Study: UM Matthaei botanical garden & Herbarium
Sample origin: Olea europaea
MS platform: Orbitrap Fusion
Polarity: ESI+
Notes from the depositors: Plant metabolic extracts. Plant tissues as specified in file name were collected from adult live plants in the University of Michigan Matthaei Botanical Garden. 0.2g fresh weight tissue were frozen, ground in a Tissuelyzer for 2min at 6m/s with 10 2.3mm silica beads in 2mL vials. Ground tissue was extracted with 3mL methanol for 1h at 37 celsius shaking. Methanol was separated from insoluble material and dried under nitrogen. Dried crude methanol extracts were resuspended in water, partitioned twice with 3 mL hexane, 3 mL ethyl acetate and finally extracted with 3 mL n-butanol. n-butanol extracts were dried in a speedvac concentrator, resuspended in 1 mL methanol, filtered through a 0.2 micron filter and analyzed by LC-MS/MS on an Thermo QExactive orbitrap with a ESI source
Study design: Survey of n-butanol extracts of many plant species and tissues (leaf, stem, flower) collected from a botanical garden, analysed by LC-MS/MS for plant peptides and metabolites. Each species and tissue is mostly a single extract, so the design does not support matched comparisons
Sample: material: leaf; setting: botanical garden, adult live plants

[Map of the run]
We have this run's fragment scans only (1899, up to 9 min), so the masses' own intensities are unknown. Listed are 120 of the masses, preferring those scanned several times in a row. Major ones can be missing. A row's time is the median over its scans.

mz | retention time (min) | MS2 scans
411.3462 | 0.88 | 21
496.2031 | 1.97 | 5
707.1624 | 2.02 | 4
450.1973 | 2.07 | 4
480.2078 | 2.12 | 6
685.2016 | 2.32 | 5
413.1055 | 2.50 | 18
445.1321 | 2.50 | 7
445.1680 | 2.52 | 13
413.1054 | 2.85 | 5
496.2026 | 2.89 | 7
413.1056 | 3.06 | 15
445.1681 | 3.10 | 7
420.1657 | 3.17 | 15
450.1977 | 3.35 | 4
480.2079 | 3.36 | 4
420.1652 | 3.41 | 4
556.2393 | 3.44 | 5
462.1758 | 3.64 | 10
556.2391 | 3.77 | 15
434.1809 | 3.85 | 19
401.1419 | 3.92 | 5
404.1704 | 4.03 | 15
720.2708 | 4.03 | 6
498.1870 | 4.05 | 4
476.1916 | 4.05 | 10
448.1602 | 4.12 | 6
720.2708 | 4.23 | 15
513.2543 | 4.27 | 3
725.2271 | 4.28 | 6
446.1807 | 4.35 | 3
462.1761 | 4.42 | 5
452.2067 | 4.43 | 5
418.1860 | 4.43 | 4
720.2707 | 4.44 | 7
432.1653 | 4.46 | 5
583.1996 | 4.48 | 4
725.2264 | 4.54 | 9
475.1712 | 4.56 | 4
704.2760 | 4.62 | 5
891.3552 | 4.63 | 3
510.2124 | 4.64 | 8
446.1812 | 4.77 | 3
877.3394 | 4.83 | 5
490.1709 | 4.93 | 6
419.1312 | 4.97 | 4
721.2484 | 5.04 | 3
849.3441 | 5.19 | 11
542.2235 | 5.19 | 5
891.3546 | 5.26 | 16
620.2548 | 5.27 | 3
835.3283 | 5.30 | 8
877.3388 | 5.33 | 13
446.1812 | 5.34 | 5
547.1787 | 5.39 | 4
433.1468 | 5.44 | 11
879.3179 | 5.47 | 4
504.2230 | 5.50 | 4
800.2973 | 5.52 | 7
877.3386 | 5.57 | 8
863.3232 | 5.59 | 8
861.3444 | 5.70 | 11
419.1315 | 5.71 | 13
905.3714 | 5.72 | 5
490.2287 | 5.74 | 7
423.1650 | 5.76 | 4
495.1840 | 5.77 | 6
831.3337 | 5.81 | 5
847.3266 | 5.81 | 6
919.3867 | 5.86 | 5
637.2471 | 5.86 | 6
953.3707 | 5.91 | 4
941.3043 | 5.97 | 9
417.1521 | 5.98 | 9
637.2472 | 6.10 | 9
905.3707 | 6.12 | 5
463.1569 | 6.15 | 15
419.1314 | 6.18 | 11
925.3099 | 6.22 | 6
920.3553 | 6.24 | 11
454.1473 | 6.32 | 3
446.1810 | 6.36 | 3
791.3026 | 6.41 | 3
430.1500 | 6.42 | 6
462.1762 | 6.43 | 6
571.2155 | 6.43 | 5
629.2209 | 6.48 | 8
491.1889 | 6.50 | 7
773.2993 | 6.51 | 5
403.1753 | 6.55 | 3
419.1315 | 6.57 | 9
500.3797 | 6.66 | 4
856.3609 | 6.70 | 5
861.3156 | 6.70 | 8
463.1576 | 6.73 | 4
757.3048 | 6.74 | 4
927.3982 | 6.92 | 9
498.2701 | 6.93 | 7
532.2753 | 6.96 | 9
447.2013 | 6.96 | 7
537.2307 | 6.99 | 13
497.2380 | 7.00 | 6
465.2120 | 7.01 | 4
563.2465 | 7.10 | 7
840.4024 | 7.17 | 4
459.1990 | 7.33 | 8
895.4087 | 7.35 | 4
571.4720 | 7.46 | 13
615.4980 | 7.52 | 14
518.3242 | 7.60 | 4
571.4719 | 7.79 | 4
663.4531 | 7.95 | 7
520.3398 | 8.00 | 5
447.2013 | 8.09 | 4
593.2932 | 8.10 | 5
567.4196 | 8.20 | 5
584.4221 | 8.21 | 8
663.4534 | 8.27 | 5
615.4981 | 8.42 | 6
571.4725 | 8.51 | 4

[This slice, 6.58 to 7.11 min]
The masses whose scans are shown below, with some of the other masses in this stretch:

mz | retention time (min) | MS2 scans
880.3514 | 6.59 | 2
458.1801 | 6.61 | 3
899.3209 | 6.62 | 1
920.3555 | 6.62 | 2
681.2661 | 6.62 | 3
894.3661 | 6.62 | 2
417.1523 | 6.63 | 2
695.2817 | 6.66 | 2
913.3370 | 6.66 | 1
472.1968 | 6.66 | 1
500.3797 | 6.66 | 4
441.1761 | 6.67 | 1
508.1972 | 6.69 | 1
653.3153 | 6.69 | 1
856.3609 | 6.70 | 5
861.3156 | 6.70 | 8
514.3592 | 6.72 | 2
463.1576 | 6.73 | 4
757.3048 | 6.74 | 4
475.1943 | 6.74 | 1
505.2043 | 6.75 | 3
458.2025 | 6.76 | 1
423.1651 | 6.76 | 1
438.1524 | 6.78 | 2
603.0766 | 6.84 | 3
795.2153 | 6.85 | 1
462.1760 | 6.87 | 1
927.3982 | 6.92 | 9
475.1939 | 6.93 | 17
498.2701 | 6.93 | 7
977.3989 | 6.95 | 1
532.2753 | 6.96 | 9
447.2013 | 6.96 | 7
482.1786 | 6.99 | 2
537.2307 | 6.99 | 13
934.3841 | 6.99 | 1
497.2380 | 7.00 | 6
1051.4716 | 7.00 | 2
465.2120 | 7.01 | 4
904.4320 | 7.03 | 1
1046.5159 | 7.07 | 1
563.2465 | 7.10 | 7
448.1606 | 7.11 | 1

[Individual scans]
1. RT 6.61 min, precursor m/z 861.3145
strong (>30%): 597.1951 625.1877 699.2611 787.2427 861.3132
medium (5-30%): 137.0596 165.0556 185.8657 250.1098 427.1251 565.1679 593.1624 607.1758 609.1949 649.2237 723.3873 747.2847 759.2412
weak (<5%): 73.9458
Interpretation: Losses from the precursor: C6H10O5 to 699.2611. Formula: undetermined. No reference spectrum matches.

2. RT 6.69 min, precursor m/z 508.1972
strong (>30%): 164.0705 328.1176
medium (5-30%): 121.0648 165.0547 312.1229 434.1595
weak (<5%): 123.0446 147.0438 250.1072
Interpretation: Fragments with one fitting formula: 121.0648 C8H9O+. Formula candidates: C28H30NO8+, score 0.77. Top candidate: [M+H]+ of C28H29NO8. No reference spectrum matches.

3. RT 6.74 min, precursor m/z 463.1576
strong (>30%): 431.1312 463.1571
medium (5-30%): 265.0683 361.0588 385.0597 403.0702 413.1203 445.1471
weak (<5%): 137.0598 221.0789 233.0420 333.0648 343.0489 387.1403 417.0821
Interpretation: Ion C21H28NaO10+, likely [M+Na]+ of C21H28O10; structure open.

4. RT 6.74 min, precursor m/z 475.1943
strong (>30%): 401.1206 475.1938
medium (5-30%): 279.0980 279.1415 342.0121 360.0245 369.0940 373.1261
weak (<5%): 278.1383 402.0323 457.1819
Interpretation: Ion formula probably C23H32NaO9+.

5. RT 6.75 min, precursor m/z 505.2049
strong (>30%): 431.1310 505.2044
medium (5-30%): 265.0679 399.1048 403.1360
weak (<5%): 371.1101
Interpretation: Ion formula probably C24H34NaO10+. A better scan would help confirm this.

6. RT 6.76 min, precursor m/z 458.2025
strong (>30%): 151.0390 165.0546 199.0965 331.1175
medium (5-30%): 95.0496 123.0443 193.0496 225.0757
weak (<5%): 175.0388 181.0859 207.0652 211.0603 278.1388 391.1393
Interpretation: Appears at about the same time as scan 3, and the two masses fit one molecule, C21H28O10, as [M+Na]+ there and [M+NH4]+ here. Going by this scan only: Fragments with one fitting formula: 123.0443 C7H7O2+, 95.0496 C6H7O+. Formula candidates: C21H32NO10+, score 0.85. Top candidate: [M+NH4]+ of C21H28O10. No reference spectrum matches.

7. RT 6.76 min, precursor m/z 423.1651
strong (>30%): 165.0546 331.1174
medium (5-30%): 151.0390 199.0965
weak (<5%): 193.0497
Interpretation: The ion is C21H27O9+.

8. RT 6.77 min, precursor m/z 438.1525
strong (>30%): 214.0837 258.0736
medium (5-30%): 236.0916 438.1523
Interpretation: Formula candidates: C22H25NNaO7+, score 0.45; C17H29NO10P+, score 0.41. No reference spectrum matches.

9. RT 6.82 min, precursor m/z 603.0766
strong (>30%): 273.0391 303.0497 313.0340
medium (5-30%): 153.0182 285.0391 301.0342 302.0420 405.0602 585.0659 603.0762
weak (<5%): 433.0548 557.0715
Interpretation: The ion is C30H19O14+.

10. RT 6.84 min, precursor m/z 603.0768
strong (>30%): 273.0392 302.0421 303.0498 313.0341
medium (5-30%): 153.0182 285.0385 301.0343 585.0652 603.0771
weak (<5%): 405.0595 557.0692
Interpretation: The ion is C30H19O14+. Class: Flavonoids.

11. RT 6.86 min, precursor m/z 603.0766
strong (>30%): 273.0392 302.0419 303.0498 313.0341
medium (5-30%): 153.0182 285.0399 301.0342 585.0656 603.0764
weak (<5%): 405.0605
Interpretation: The ion is C30H19O14+.

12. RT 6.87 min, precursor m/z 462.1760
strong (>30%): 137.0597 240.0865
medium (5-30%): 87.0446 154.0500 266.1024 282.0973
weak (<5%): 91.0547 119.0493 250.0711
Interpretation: Ion formula probably C23H28NO9+.

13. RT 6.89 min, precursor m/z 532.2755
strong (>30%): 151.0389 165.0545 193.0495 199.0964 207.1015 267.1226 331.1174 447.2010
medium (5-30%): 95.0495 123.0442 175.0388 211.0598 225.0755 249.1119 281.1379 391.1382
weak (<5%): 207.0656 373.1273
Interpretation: Ion C25H42NO11+, likely [M+NH4]+ of C25H38O11; structure open. Class: Prenol lipids.
Candidates for C25H38O11 [M+NH4]+, with the chance of each:
  CC=C1C(OC2OC(CO)C(O)C(O)C2O)OC=C(C(=O)OC)C1CC(=O)OCCC1CCCCC1 18%
  other 82%

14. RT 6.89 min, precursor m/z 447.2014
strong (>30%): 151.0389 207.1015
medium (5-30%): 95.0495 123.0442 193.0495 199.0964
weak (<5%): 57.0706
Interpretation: The ion is C24H31O8+.

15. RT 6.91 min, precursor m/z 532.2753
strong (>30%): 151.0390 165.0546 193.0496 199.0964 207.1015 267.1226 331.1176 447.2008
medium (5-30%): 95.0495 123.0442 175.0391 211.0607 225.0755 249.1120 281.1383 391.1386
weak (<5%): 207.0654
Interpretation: Ion C25H42NO11+, likely [M+NH4]+ of C25H38O11; structure open.
Candidates for C25H38O11 [M+NH4]+, with the chance of each:
  CC=C1C(OC2OC(CO)C(O)C(O)C2O)OC=C(C(=O)OC)C1CC(=O)OCCC1CCCCC1 18%
  other 82%

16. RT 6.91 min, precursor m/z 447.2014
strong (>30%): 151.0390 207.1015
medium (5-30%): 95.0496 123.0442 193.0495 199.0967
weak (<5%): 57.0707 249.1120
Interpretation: The ion is C24H31O8+.

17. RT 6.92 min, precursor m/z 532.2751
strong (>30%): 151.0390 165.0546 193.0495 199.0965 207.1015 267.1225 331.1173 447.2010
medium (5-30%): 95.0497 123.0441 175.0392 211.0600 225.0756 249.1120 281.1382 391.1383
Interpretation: Ion C25H42NO11+, likely [M+NH4]+ of C25H38O11; structure open. Class: Prenol lipids.
Candidates for C25H38O11 [M+NH4]+, with the chance of each:
  CC=C1C(OC2OC(CO)C(O)C(O)C2O)OC=C(C(=O)OC)C1CC(=O)OCCC1CCCCC1 18%
  other 82%

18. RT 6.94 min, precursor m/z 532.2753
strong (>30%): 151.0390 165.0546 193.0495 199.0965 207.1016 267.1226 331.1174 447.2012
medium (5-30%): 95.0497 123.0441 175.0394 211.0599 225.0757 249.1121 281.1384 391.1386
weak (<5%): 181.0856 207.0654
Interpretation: Ion C25H42NO11+, likely [M+NH4]+ of C25H38O11; structure open.
Candidates for C25H38O11 [M+NH4]+, with the chance of each:
  CC=C1C(OC2OC(CO)C(O)C(O)C2O)OC=C(C(=O)OC)C1CC(=O)OCCC1CCCCC1 18%
  other 82%

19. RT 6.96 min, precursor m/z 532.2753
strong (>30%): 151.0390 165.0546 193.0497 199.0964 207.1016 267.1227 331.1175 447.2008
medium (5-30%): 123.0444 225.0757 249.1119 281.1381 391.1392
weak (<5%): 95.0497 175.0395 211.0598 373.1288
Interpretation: Ion C25H42NO11+, likely [M+NH4]+ of C25H38O11; structure open. Class: Prenol lipids.
Candidates for C25H38O11 [M+NH4]+, with the chance of each:
  CC=C1C(OC2OC(CO)C(O)C(O)C2O)OC=C(C(=O)OC)C1CC(=O)OCCC1CCCCC1 18%
  other 82%

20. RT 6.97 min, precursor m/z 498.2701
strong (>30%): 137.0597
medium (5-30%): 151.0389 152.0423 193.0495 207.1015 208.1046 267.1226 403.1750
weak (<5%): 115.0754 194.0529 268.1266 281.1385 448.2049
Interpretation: Ion formula probably C25H40NO9+. This ion alone may not settle the call.

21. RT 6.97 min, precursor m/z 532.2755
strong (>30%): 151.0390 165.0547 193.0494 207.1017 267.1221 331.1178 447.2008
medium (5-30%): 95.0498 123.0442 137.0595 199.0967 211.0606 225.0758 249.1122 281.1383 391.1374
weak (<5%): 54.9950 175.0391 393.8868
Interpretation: Ion C25H42NO11+, likely [M+NH4]+ of C25H38O11; structure open.
Candidates for C25H38O11 [M+NH4]+, with the chance of each:
  CC=C1C(OC2OC(CO)C(O)C(O)C2O)OC=C(C(=O)OC)C1CC(=O)OCCC1CCCCC1 18%
  other 82%

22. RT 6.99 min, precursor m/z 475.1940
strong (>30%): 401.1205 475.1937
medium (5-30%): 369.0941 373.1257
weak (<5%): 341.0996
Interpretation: Ion C23H32NaO9+, likely [M+Na]+ of C23H32O9; structure open.

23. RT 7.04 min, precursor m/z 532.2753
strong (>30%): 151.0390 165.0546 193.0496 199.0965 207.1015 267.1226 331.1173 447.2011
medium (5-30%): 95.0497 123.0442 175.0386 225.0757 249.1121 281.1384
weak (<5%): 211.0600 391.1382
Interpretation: Ion C25H42NO11+, likely [M+NH4]+ of C25H38O11; structure open. Class: Prenol lipids.
Candidates for C25H38O11 [M+NH4]+, with the chance of each:
  CC=C1C(OC2OC(CO)C(O)C(O)C2O)OC=C(C(=O)OC)C1CC(=O)OCCC1CCCCC1 18%
  other 82%

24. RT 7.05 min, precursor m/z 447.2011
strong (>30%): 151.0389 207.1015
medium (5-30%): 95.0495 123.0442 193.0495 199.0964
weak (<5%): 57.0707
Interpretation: The ion is C24H31O8+.

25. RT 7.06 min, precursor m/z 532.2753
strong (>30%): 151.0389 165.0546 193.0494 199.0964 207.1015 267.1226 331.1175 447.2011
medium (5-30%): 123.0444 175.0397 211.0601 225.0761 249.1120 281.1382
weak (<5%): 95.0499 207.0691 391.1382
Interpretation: Ion C25H42NO11+, likely [M+NH4]+ of C25H38O11; structure open. Class: Prenol lipids.
Candidates for C25H38O11 [M+NH4]+, with the chance of each:
  CC=C1C(OC2OC(CO)C(O)C(O)C2O)OC=C(C(=O)OC)C1CC(=O)OCCC1CCCCC1 18%
  other 82%

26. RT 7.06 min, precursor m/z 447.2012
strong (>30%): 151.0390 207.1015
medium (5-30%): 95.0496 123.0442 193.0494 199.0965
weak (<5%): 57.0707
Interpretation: The ion is C24H31O8+.

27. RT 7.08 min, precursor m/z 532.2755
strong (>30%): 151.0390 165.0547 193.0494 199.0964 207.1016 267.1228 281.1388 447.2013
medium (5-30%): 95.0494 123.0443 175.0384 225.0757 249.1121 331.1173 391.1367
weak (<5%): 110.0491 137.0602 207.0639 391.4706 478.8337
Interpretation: Ion C25H42NO11+, likely [M+NH4]+ of C25H38O11; structure open. Class: Prenol lipids.
Candidates for C25H38O11 [M+NH4]+, with the chance of each:
  CC=C1C(OC2OC(CO)C(O)C(O)C2O)OC=C(C(=O)OC)C1CC(=O)OCCC1CCCCC1 18%
  other 82%

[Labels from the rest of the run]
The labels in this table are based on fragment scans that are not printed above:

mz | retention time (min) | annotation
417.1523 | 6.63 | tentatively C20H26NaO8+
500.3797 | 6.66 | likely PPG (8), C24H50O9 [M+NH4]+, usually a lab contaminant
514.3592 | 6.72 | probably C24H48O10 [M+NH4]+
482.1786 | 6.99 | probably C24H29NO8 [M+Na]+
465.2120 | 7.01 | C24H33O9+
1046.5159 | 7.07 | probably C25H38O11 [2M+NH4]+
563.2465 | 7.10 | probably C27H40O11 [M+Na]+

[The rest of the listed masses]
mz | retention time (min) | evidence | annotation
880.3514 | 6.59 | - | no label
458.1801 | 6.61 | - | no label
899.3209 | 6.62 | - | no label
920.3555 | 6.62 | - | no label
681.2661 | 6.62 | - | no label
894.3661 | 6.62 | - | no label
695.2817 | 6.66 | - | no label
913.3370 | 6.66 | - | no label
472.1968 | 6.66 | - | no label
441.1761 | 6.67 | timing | probably [M+H]+ of the molecule that gives 463.1576 (C21H28O10)
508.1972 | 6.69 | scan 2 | no label
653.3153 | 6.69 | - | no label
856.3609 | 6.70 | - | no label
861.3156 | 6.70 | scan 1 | no label
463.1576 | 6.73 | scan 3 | probably C21H28O10 [M+Na]+
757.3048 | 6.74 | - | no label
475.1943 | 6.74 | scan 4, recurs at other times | tentatively C23H32NaO9+ (perhaps background, or a peak's tail)
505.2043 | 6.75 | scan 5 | tentatively C24H34NaO10+
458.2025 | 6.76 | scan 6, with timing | probably [M+NH4]+ of the molecule that gives 463.1576 (C21H28O10)
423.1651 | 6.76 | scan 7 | C21H27O9+
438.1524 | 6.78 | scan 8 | no label
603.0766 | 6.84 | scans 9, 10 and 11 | C30H19O14+
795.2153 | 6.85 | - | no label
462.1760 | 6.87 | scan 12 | tentatively C23H28NO9+
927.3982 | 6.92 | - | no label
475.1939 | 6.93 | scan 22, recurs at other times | probably C23H32O9 [M+Na]+ (perhaps background, or a peak's tail)
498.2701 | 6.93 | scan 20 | tentatively C25H40NO9+
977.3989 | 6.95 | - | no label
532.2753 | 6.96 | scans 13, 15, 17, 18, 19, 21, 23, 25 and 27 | probably C25H38O11 [M+NH4]+
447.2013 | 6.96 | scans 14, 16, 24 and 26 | C24H31O8+
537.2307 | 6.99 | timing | probably [M+Na]+ of the molecule that gives 532.2753 (C25H38O11)
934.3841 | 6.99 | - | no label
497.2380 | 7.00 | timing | probably [M+H-H2O]+ of the molecule that gives 532.2753 (C25H38O11)
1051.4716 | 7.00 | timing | probably [2M+Na]+ of the molecule that gives 532.2753 (C25H38O11)
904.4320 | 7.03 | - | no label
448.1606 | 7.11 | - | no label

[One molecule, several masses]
- At 6.73 min, 3 masses probably come from one molecule, C21H28O10: 463.1576 [M+Na]+, 441.1761 [M+H]+ and 458.2025 [M+NH4]+.
- At 6.96 min, 4 masses probably come from one molecule, C25H38O11: 532.2753 [M+NH4]+, 537.2307 [M+Na]+, 497.2380 [M+H-H2O]+ and 1051.4716 [2M+Na]+.